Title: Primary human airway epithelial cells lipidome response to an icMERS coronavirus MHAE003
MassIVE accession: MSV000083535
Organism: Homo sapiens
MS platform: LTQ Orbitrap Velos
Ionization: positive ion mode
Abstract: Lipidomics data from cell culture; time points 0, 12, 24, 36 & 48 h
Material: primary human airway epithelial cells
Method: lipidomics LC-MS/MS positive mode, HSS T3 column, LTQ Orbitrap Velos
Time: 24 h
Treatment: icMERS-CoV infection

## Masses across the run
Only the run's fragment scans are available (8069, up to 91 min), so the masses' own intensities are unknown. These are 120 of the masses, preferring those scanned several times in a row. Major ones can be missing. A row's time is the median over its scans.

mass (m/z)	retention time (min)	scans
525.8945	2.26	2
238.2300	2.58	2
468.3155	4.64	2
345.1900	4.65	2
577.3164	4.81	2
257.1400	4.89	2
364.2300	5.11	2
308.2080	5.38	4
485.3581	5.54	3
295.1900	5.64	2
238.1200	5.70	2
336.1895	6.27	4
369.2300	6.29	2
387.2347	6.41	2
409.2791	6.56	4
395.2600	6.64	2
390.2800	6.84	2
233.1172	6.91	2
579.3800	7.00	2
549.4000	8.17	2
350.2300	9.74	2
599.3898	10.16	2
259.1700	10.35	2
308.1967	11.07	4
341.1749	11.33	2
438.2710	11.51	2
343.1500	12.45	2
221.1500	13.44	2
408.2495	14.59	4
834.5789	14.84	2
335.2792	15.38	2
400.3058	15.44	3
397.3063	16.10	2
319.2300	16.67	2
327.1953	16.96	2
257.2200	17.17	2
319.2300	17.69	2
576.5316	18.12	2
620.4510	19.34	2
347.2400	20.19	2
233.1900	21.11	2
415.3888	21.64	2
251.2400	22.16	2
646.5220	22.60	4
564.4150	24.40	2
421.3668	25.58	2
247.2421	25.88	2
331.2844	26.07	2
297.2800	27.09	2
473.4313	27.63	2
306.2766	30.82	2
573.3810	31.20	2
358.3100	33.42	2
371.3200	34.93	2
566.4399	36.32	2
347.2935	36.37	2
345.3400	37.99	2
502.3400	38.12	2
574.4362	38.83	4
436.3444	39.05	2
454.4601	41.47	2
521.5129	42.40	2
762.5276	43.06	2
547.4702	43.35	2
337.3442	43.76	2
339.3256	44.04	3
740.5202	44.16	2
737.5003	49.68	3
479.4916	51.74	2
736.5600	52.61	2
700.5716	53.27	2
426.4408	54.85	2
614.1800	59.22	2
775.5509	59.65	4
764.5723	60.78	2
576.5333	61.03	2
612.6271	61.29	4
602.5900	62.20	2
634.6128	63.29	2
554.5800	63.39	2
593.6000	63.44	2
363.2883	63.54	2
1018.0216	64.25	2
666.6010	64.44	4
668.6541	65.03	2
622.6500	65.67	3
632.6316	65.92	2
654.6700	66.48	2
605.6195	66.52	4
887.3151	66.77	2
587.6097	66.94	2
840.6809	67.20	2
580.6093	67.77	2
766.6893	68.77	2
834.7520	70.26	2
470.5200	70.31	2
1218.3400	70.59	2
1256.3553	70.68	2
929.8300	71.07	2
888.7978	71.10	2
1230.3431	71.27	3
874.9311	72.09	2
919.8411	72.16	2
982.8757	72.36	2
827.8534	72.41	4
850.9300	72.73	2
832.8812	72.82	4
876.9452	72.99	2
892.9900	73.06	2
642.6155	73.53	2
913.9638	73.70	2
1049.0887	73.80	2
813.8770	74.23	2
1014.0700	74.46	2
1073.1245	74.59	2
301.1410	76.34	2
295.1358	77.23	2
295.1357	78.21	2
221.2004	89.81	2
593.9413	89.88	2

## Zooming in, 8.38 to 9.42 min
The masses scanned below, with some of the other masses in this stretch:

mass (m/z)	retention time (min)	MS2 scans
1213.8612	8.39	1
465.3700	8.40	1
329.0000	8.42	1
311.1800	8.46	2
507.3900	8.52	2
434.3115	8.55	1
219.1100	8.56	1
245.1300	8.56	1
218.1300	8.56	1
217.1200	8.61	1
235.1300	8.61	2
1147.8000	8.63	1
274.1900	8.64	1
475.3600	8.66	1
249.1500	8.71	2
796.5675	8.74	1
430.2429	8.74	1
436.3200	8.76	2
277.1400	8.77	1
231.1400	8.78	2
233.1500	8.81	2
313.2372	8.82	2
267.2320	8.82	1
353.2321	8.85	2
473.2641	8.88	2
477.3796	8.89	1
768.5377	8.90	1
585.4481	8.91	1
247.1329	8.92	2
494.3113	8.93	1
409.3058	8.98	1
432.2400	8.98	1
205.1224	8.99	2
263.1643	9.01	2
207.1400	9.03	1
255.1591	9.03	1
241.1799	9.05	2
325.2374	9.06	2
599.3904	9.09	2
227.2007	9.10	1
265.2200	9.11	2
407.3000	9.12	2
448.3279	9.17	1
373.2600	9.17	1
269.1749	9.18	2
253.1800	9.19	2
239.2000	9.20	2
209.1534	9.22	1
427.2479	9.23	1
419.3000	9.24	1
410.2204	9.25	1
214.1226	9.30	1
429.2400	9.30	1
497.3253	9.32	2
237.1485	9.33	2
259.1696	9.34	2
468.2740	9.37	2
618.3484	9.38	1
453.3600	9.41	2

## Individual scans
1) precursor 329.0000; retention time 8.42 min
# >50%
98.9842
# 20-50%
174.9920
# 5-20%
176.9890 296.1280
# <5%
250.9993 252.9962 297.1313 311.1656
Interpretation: Ion C10H14KN2O4S2+, likely [M+K]+ of C10H14N2O4S2; structure open.
Peaks:
  m/z 98.9842 C2H4KO2+
  m/z 176.9890 C6H6KN2S+

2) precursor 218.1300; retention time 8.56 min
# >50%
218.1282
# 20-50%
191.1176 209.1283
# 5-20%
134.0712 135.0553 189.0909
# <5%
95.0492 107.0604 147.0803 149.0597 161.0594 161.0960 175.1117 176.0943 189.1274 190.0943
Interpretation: Ion formula probably C12H16N3O+.

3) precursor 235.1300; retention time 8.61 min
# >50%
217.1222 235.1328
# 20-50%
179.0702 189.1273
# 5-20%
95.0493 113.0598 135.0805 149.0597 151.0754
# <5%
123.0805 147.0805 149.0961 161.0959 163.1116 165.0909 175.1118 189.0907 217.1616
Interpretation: Ion C14H19O3+, likely [M+H]+ of C14H18O3; structure open.
Peaks:
  m/z 95.0493 C6H7O+
  m/z 113.0598 C6H9O2+
  m/z 123.0805 C8H11O+
  m/z 135.0805 C9H11O+
  m/z 149.0597 C9H9O2+ (C5H10O lost)
  m/z 151.0754 C9H11O2+ (C5H8O lost)
  m/z 163.1116 C11H15O+ (C3H4O2 lost)
  m/z 179.0702 C10H11O3+ (C4H8 lost)
  m/z 189.1273 C13H17O+ (CH2O2 lost)
  m/z 217.1222 C14H17O2+ (H2O lost)
  m/z 235.1328 C14H19O3+ precursor

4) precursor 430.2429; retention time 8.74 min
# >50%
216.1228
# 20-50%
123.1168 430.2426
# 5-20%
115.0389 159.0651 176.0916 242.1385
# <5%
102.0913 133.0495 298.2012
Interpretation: [M+H]+ of C21H35NO8, probably COC(=O)CCC(=O)OCCN1C(C)(C)CC(OC(=O)CCC(=O)OC)CC1(C)C.
Chance of each structure for C21H35NO8 [M+H]+:
  COC(=O)CCC(=O)OCCN1C(C)(C)CC(OC(=O)CCC(=O)OC)CC1(C)C (77%)
  not listed (23%)
Peaks:
  m/z 115.0389 C5H7O3+
  m/z 123.1168 C9H15+
  m/z 159.0651 C7H11O4+
  m/z 176.0916 C7H14NO4+
  m/z 216.1228 C10H18NO4+
  m/z 242.1385 C12H20NO4+
  m/z 430.2426 C21H36NO8+ precursor

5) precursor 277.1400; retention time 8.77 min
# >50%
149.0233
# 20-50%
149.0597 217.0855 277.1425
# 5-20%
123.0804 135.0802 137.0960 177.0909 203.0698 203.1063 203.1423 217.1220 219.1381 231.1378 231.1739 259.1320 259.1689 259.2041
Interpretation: Ion C16H21O4+, likely [M+H]+ of C16H20O4; structure open.
Peaks:
  m/z 123.0804 C8H11O+
  m/z 135.0802 C9H11O+
  m/z 137.0960 C9H13O+
  m/z 149.0233 C8H5O3+
  m/z 149.0597 C9H9O2+
  m/z 177.0909 C11H13O2+
  m/z 203.0698 C12H11O3+ (C4H10O lost)
  m/z 203.1063 C13H15O2+ (C3H6O2 lost)
  m/z 203.1423 C14H19O+ (C2H2O3 lost)
  m/z 217.0855 C13H13O3+ (C3H8O lost)
  m/z 217.1220 C14H17O2+ (C2H4O2 lost)
  m/z 219.1381 C14H19O2+ (C2H2O2 lost)
  m/z 231.1378 C15H19O2+ (CH2O2 lost)
  m/z 259.1320 C16H19O3+ (H2O lost)
  m/z 277.1425 C16H21O4+ precursor

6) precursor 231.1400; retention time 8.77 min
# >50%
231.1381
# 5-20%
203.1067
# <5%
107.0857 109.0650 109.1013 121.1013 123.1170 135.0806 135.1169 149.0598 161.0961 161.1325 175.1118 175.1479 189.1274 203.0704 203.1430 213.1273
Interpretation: The ion is C15H19O2+.
Peaks:
  m/z 107.0857 C8H11+
  m/z 109.0650 C7H9O+
  m/z 109.1013 C8H13+
  m/z 121.1013 C9H13+
  m/z 123.1170 C9H15+
  m/z 135.0806 C9H11O+ (C6H8O lost)
  m/z 135.1169 C10H15+ (C5H4O2 lost)
  m/z 149.0598 C9H9O2+ (C6H10 lost)
  m/z 161.0961 C11H13O+ (C4H6O lost)
  m/z 161.1325 C12H17+ (C3H2O2 lost)
  m/z 175.1118 C12H15O+ (C3H4O lost)
  m/z 175.1479 C13H19+ (C2O2 lost)
  m/z 189.1274 C13H17O+ (C2H2O lost)
  m/z 203.1067 C13H15O2+ (C2H4 lost)
  m/z 203.1430 C14H19O+ (CO lost)
  m/z 213.1273 C15H17O+ (H2O lost)
  m/z 231.1381 C15H19O2+ precursor

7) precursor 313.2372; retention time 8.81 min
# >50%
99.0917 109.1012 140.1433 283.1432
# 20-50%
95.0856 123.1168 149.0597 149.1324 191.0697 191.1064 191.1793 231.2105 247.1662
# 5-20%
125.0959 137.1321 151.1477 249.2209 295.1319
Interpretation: Ion formula probably C18H33O4+. This spectrum alone may not be enough to confirm it.
Peaks:
  m/z 95.0856 C7H11+
  m/z 109.1012 C8H13+
  m/z 123.1168 C9H15+
  m/z 125.0959 C8H13O+
  m/z 137.1321 C10H17+
  m/z 149.0597 C9H9O2+
  m/z 149.1324 C11H17+
  m/z 151.1477 C11H19+
  m/z 191.1793 C14H23+
  m/z 231.2105 C17H27+
  m/z 249.2209 C17H29O+ (CH2O2 + H2O lost)

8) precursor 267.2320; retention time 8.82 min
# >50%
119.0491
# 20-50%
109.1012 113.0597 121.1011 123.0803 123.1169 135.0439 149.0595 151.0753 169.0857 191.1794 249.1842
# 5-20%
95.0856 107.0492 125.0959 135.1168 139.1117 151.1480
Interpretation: Ion C17H31O2+, likely [M+H]+ of C17H30O2; structure open.
Peaks:
  m/z 95.0856 C7H11+
  m/z 107.0492 C7H7O+
  m/z 109.1012 C8H13+
  m/z 113.0597 C6H9O2+
  m/z 121.1011 C9H13+
  m/z 123.0803 C8H11O+
  m/z 123.1169 C9H15+
  m/z 125.0959 C8H13O+
  m/z 135.1168 C10H15+
  m/z 139.1117 C9H15O+
  m/z 151.1480 C11H19+
  m/z 191.1794 C14H23+ (C3H8O2 lost)

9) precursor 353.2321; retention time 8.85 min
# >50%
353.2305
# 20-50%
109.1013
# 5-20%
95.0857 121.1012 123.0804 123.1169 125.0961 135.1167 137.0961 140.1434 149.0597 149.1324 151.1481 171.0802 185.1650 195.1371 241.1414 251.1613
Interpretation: The ion is C20H33O5+.
Peaks:
  m/z 95.0857 C7H11+
  m/z 109.1013 C8H13+
  m/z 121.1012 C9H13+
  m/z 123.0804 C8H11O+
  m/z 123.1169 C9H15+
  m/z 125.0961 C8H13O+
  m/z 135.1167 C10H15+
  m/z 137.0961 C9H13O+
  m/z 149.0597 C9H9O2+
  m/z 149.1324 C11H17+
  m/z 151.1481 C11H19+
  m/z 171.0802 C12H11O+
  m/z 195.1371 C12H19O2+
  m/z 353.2305 C20H33O5+ precursor

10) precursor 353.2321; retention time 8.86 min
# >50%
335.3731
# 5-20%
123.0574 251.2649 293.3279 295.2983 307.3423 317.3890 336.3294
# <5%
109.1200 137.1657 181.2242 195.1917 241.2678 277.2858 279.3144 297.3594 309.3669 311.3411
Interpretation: The ion is C20H33O5+. This scan alone may not settle the call. Much of the strong signal is not assigned to this ion.

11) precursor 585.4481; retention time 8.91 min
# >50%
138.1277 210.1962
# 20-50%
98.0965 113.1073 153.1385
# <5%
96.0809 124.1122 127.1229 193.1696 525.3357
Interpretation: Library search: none. No formula scored well. Fragments with one fitting formula: 153.1385 C9H17N2+, 138.1277 C9H16N+, 113.1073 C6H13N2+, 98.0965 C6H12N+.

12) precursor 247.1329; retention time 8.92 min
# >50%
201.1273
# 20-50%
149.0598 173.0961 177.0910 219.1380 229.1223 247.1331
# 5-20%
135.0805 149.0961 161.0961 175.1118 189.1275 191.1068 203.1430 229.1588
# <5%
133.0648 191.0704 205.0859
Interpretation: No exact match. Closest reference: parthenolide, C=C1C(=O)OC2C1CCC(C)=CCCC1(C)OC21 ([M+H-H2O]+ 231.1380), shifted by +15.9949 (+O). That gives C15H19O3+. The formula is firmer than the structure.
Peaks:
  m/z 133.0648 C9H9O+
  m/z 135.0805 C9H11O+
  m/z 149.0598 C9H9O2+ (C6H10O lost)
  m/z 149.0961 C10H13O+ (C5H6O2 lost)
  m/z 161.0961 C11H13O+ (C4H6O2 lost)
  m/z 173.0961 C12H13O+ (C3H6O2 lost)
  m/z 175.1118 C12H15O+ (C3H4O2 lost)
  m/z 177.0910 C11H13O2+ (C4H6O lost)
  m/z 189.1275 C13H17O+ (C2H2O2 lost)
  m/z 191.0704 C11H11O3+ (C4H8 lost)
  m/z 191.1068 C12H15O2+ (C3H4O lost)
  m/z 201.1273 C14H17O+ (CH2O2 lost)
  m/z 203.1430 C14H19O+ (CO2 lost)
  m/z 205.0859 C12H13O3+ (C3H6 lost)
  m/z 219.1380 C14H19O2+ (CO lost)
  m/z 229.1223 C15H17O2+ (H2O lost)
  m/z 247.1331 C15H19O3+ precursor

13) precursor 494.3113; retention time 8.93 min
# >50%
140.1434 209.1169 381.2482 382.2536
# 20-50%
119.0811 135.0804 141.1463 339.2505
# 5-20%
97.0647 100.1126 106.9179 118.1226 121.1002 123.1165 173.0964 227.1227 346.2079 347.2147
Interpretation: Ion formula probably C27H44NO7+. This scan alone may not settle the call.
Peaks:
  m/z 97.0647 C6H9O+
  m/z 121.1002 C9H13+
  m/z 123.1165 C9H15+
  m/z 135.0804 C9H11O+
  m/z 173.0964 C12H13O+
  m/z 209.1169 C12H17O3+
  m/z 339.2505 C20H35O4+
  m/z 381.2482 C21H35NO5+•

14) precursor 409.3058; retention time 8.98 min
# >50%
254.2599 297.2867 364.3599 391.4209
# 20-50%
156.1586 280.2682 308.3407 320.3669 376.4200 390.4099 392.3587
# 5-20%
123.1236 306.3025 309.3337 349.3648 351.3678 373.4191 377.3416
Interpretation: Ion formula probably C23H41N2O4+. This scan alone may not settle the call. Much of the strong signal is not assigned to this ion.

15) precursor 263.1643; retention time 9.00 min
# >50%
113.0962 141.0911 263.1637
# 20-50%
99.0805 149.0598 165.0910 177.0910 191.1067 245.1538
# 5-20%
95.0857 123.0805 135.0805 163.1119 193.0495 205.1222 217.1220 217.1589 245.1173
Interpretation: Ion C16H23O3+, likely [M+H]+ of C16H22O3; structure open.
Peaks:
  m/z 95.0857 C7H11+
  m/z 99.0805 C6H11O+
  m/z 113.0962 C7H13O+
  m/z 123.0805 C8H11O+
  m/z 135.0805 C9H11O+
  m/z 141.0911 C8H13O2+
  m/z 149.0598 C9H9O2+
  m/z 163.1119 C11H15O+
  m/z 165.0910 C10H13O2+ (C6H10O lost)
  m/z 177.0910 C11H13O2+ (C5H10O lost)
  m/z 191.1067 C12H15O2+ (C4H8O lost)
  m/z 205.1222 C13H17O2+ (C3H6O lost)
  m/z 217.1220 C14H17O2+ (C2H6O lost)
  m/z 217.1589 C15H21O+ (CH2O2 lost)
  m/z 245.1538 C16H21O2+ (H2O lost)
  m/z 263.1637 C16H23O3+ precursor

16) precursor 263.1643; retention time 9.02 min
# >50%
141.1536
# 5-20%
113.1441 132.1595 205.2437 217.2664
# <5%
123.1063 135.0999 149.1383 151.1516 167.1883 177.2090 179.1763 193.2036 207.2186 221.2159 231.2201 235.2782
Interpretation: The ion is C16H23O3+. This scan alone may not settle the call. Much of the strong signal is not assigned to this ion.

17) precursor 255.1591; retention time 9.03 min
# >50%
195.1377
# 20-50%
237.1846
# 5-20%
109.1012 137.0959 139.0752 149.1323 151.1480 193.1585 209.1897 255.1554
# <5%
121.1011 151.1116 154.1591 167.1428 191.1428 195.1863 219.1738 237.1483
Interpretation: Ion C14H23O4+, likely [M+H]+ of C14H22O4; structure open. This scan alone may not settle the call.
Peaks:
  m/z 109.1012 C8H13+
  m/z 137.0959 C9H13O+
  m/z 139.0752 C8H11O2+
  m/z 149.1323 C11H17+
  m/z 151.1480 C11H19+
  m/z 191.1428 C13H19O+ (CH2O2 + H2O lost)
  m/z 193.1585 C13H21O+ (CH2O3 lost)
  m/z 195.1377 C12H19O2+ (C2H4O2 lost)

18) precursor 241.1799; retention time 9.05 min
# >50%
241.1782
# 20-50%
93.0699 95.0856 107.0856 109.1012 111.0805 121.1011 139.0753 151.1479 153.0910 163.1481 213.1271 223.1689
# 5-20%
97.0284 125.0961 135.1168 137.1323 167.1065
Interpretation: The ion is C14H25O3+.
Peaks:
  m/z 93.0699 C7H9+
  m/z 95.0856 C7H11+
  m/z 97.0284 C5H5O2+
  m/z 107.0856 C8H11+
  m/z 109.1012 C8H13+
  m/z 111.0805 C7H11O+
  m/z 121.1011 C9H13+
  m/z 125.0961 C8H13O+
  m/z 135.1168 C10H15+
  m/z 137.1323 C10H17+
  m/z 139.0753 C8H11O2+
  m/z 151.1479 C11H19+ (C3H6O3 lost)
  m/z 153.0910 C9H13O2+ (C5H12O lost)
  m/z 163.1481 C12H19+ (C2H6O3 lost)
  m/z 167.1065 C10H15O2+ (C4H10O lost)
  m/z 223.1689 C14H23O2+ (H2O lost)
  m/z 241.1782 C14H25O3+ precursor

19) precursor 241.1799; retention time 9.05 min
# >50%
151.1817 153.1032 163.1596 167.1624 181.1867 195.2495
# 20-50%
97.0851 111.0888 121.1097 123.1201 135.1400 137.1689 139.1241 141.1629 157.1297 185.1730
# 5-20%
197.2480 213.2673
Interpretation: The ion is C14H25O3+. This scan alone may not settle the call. Much of the strong signal is not assigned to this ion.

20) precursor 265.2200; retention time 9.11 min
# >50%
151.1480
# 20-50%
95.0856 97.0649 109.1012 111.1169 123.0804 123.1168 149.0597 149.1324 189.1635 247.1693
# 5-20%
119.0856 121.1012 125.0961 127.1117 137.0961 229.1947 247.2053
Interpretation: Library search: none. No formula scored well.

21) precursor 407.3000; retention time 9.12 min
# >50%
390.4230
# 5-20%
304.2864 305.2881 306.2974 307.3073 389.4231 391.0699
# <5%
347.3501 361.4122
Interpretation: Ion formula probably C22H39N4O3+. This scan alone may not settle the call. Much of the strong signal is not assigned to this ion.

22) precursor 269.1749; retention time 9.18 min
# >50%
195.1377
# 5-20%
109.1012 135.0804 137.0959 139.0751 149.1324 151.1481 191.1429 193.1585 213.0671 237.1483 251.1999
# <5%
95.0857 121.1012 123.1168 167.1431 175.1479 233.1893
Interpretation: Ion C15H25O4+, likely [M+H]+ of C15H24O4; structure open.
Peaks:
  m/z 109.1012 C8H13+
  m/z 123.1168 C9H15+
  m/z 135.0804 C9H11O+
  m/z 137.0959 C9H13O+
  m/z 139.0751 C8H11O2+
  m/z 149.1324 C11H17+
  m/z 151.1481 C11H19+
  m/z 191.1429 C13H19O+ (C2H6O3 lost)
  m/z 193.1585 C13H21O+ (C2H4O3 lost)
  m/z 195.1377 C12H19O2+ (C3H6O2 lost)
  m/z 237.1483 C14H21O3+ (CH4O lost)

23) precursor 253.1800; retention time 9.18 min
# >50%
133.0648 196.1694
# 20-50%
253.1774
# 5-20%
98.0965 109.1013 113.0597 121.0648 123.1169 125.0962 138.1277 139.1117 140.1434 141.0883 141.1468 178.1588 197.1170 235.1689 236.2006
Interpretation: Ion formula probably C15H25O3+. This spectrum alone may not be enough to confirm it.

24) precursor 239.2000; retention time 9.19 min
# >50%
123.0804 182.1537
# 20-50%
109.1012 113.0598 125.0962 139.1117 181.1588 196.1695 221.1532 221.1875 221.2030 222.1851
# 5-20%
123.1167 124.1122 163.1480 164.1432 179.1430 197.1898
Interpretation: Ion C15H27O2+, likely [M+H]+ of C15H26O2; structure open.
Peaks:
  m/z 109.1012 C8H13+
  m/z 113.0598 C6H9O2+
  m/z 123.0804 C8H11O+
  m/z 123.1167 C9H15+
  m/z 125.0962 C8H13O+
  m/z 139.1117 C9H15O+
  m/z 163.1480 C12H19+ (C3H8O2 lost)
  m/z 179.1430 C12H19O+ (C3H8O lost)
  m/z 181.1588 C12H21O+ (C3H6O lost)
  m/z 197.1898 C13H25O+ (C2H2O lost)

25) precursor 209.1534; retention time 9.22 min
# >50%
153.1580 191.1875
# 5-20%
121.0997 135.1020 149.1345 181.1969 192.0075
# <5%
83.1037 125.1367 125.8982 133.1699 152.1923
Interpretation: Ion formula probably C13H21O2+. This scan alone may not settle the call. Much of the strong signal is not assigned to this ion.

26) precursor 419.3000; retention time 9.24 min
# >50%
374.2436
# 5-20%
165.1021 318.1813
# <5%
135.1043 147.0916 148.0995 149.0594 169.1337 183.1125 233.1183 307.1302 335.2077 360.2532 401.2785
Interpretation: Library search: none. Tentative formulas, best first: C23H39N4O3+, score 0.34. Precursor loses C2H7N to 374.2436.

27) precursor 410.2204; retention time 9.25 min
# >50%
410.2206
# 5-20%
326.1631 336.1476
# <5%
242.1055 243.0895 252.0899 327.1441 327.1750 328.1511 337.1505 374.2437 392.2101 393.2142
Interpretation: Ion formula probably C21H33ClN3O3+.
Peaks:
  m/z 242.1055 C11H17ClN3O+
  m/z 243.0895 C11H16ClN2O2+
  m/z 252.0899 C12H15ClN3O+
  m/z 326.1631 C16H25ClN3O2+ (C5H8O lost)
  m/z 336.1476 C17H23ClN3O2+ (C4H10O lost)
  m/z 374.2437 C21H32N3O3+ (HCl lost)
  m/z 392.2101 C21H31ClN3O2+ (H2O lost)
  m/z 410.2206 C21H33ClN3O3+ precursor

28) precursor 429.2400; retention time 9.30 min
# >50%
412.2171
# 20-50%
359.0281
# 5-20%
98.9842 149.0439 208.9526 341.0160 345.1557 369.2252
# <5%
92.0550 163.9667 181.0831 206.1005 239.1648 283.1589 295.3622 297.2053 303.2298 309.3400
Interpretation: Likely siloxane background ion. This scan alone may not settle the call.

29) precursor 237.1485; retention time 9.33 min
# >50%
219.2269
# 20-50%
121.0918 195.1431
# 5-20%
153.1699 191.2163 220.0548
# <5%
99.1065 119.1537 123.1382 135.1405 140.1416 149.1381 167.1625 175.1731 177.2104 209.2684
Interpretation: Ion formula probably C14H21O3+. This scan alone may not settle the call. Much of the strong signal is not assigned to this ion.

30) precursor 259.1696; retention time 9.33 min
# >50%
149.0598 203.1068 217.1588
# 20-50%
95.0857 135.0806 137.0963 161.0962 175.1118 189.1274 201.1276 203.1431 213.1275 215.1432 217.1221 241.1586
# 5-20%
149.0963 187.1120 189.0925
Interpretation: The ion is best explained as C17H23O2+.
Peaks:
  m/z 95.0857 C7H11+
  m/z 135.0806 C9H11O+
  m/z 137.0963 C9H13O+
  m/z 149.0598 C9H9O2+
  m/z 149.0963 C10H13O+
  m/z 161.0962 C11H13O+ (C6H10O lost)
  m/z 175.1118 C12H15O+ (C5H8O lost)
  m/z 187.1120 C13H15O+ (C4H8O lost)
  m/z 189.1274 C13H17O+ (C4H6O lost)
  m/z 201.1276 C14H17O+ (C3H6O lost)
  m/z 203.1068 C13H15O2+ (C4H8 lost)
  m/z 203.1431 C14H19O+ (C3H4O lost)
  m/z 213.1275 C15H17O+ (C2H6O lost)
  m/z 215.1432 C15H19O+ (C2H4O lost)
  m/z 217.1221 C14H17O2+ (C3H6 lost)
  m/z 217.1588 C15H21O+ (C2H2O lost)
  m/z 241.1586 C17H21O+ (H2O lost)

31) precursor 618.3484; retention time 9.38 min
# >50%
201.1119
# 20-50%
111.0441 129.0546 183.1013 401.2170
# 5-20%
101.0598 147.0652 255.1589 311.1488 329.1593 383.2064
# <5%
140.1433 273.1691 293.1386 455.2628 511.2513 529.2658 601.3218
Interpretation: [M+NH4]+ of C30H48O12, probably (AA-BD)3 cyclic, O=C1CCCCC(=O)OCCCCOC(=O)CCCCC(=O)OCCCCOC(=O)CCCCC(=O)OCCCCO1.
Chance of each structure for C30H48O12 [M+NH4]+:
  (AA-BD)3 cyclic, O=C1CCCCC(=O)OCCCCOC(=O)CCCCC(=O)OCCCCOC(=O)CCCCC(=O)OCCCCO1 (82%)
  not listed (18%)
Peaks:
  m/z 101.0598 C5H9O2+
  m/z 111.0441 C6H7O2+
  m/z 129.0546 C6H9O3+
  m/z 147.0652 C6H11O4+
  m/z 183.1013 C10H15O3+
  m/z 201.1119 C10H17O4+
  m/z 255.1589 C14H23O4+
  m/z 311.1488 C16H23O6+
  m/z 329.1593 C16H25O7+
  m/z 383.2064 C20H31O7+
  m/z 401.2170 C20H33O8+
  m/z 601.3218 C30H49O12+ (NH3 lost)

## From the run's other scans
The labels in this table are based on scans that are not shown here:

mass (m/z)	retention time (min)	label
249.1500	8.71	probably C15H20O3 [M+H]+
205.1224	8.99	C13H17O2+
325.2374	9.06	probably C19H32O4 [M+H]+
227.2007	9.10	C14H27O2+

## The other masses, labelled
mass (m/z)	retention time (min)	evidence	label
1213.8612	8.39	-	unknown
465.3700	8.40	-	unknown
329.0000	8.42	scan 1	probably C10H14N2O4S2 [M+K]+
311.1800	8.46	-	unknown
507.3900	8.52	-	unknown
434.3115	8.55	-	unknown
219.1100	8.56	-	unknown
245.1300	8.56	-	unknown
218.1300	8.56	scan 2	tentatively C12H16N3O+
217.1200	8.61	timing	probably [M+H-H2O]+ of the molecule that gives 235.1300 (C14H18O3)
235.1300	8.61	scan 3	probably C14H18O3 [M+H]+
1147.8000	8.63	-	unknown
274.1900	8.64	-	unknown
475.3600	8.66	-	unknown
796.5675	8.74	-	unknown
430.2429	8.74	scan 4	likely COC(=O)CCC(=O)OCCN1C(C)(C)CC(OC(=O)CCC(=O)OC)CC1(C)C, C21H35NO8 [M+H]+, usually a lab contaminant
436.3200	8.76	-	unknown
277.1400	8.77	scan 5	probably C16H20O4 [M+H]+
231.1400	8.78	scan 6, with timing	probably [M+H-H2O]+ of the molecule that gives 249.1500 (C15H20O3)
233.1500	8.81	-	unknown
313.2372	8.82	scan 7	tentatively C18H33O4+
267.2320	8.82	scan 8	probably C17H30O2 [M+H]+
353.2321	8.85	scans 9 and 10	C20H33O5+
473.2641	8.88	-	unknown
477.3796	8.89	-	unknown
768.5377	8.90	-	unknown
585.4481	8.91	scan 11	unknown
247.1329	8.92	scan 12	C15H19O3+
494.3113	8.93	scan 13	tentatively C27H44NO7+
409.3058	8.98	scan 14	tentatively C23H41N2O4+ (the spectrum may be mixed)
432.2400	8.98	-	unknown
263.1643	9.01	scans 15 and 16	probably C16H22O3 [M+H]+
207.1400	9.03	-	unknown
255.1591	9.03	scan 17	probably C14H22O4 [M+H]+
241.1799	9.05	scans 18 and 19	C14H25O3+
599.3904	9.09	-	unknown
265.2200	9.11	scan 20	unknown
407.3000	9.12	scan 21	tentatively C22H39N4O3+ (the spectrum may be mixed)
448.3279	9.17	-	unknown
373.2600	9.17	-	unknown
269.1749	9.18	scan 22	probably C15H24O4 [M+H]+
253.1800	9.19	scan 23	tentatively C15H25O3+
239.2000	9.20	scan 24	probably C15H26O2 [M+H]+
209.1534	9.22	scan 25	tentatively C13H21O2+ (the spectrum may be mixed)
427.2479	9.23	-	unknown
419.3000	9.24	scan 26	unknown
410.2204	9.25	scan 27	tentatively C21H33ClN3O3+
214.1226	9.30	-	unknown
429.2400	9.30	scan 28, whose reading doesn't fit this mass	unknown
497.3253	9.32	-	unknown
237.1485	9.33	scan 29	tentatively C14H21O3+ (the spectrum may be mixed)
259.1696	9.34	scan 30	C17H23O2+
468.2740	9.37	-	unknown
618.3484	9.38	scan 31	likely (AA-BD)3 cyclic, C30H48O12 [M+NH4]+, usually a lab contaminant
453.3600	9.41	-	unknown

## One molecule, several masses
- At 8.61 min, 2 masses probably come from one molecule, C14H18O3: 235.1300 [M+H]+ and 217.1200 [M+H-H2O]+.
- At 8.71 min, 2 masses probably come from one molecule, C15H20O3: 249.1500 [M+H]+ and 231.1400 [M+H-H2O]+.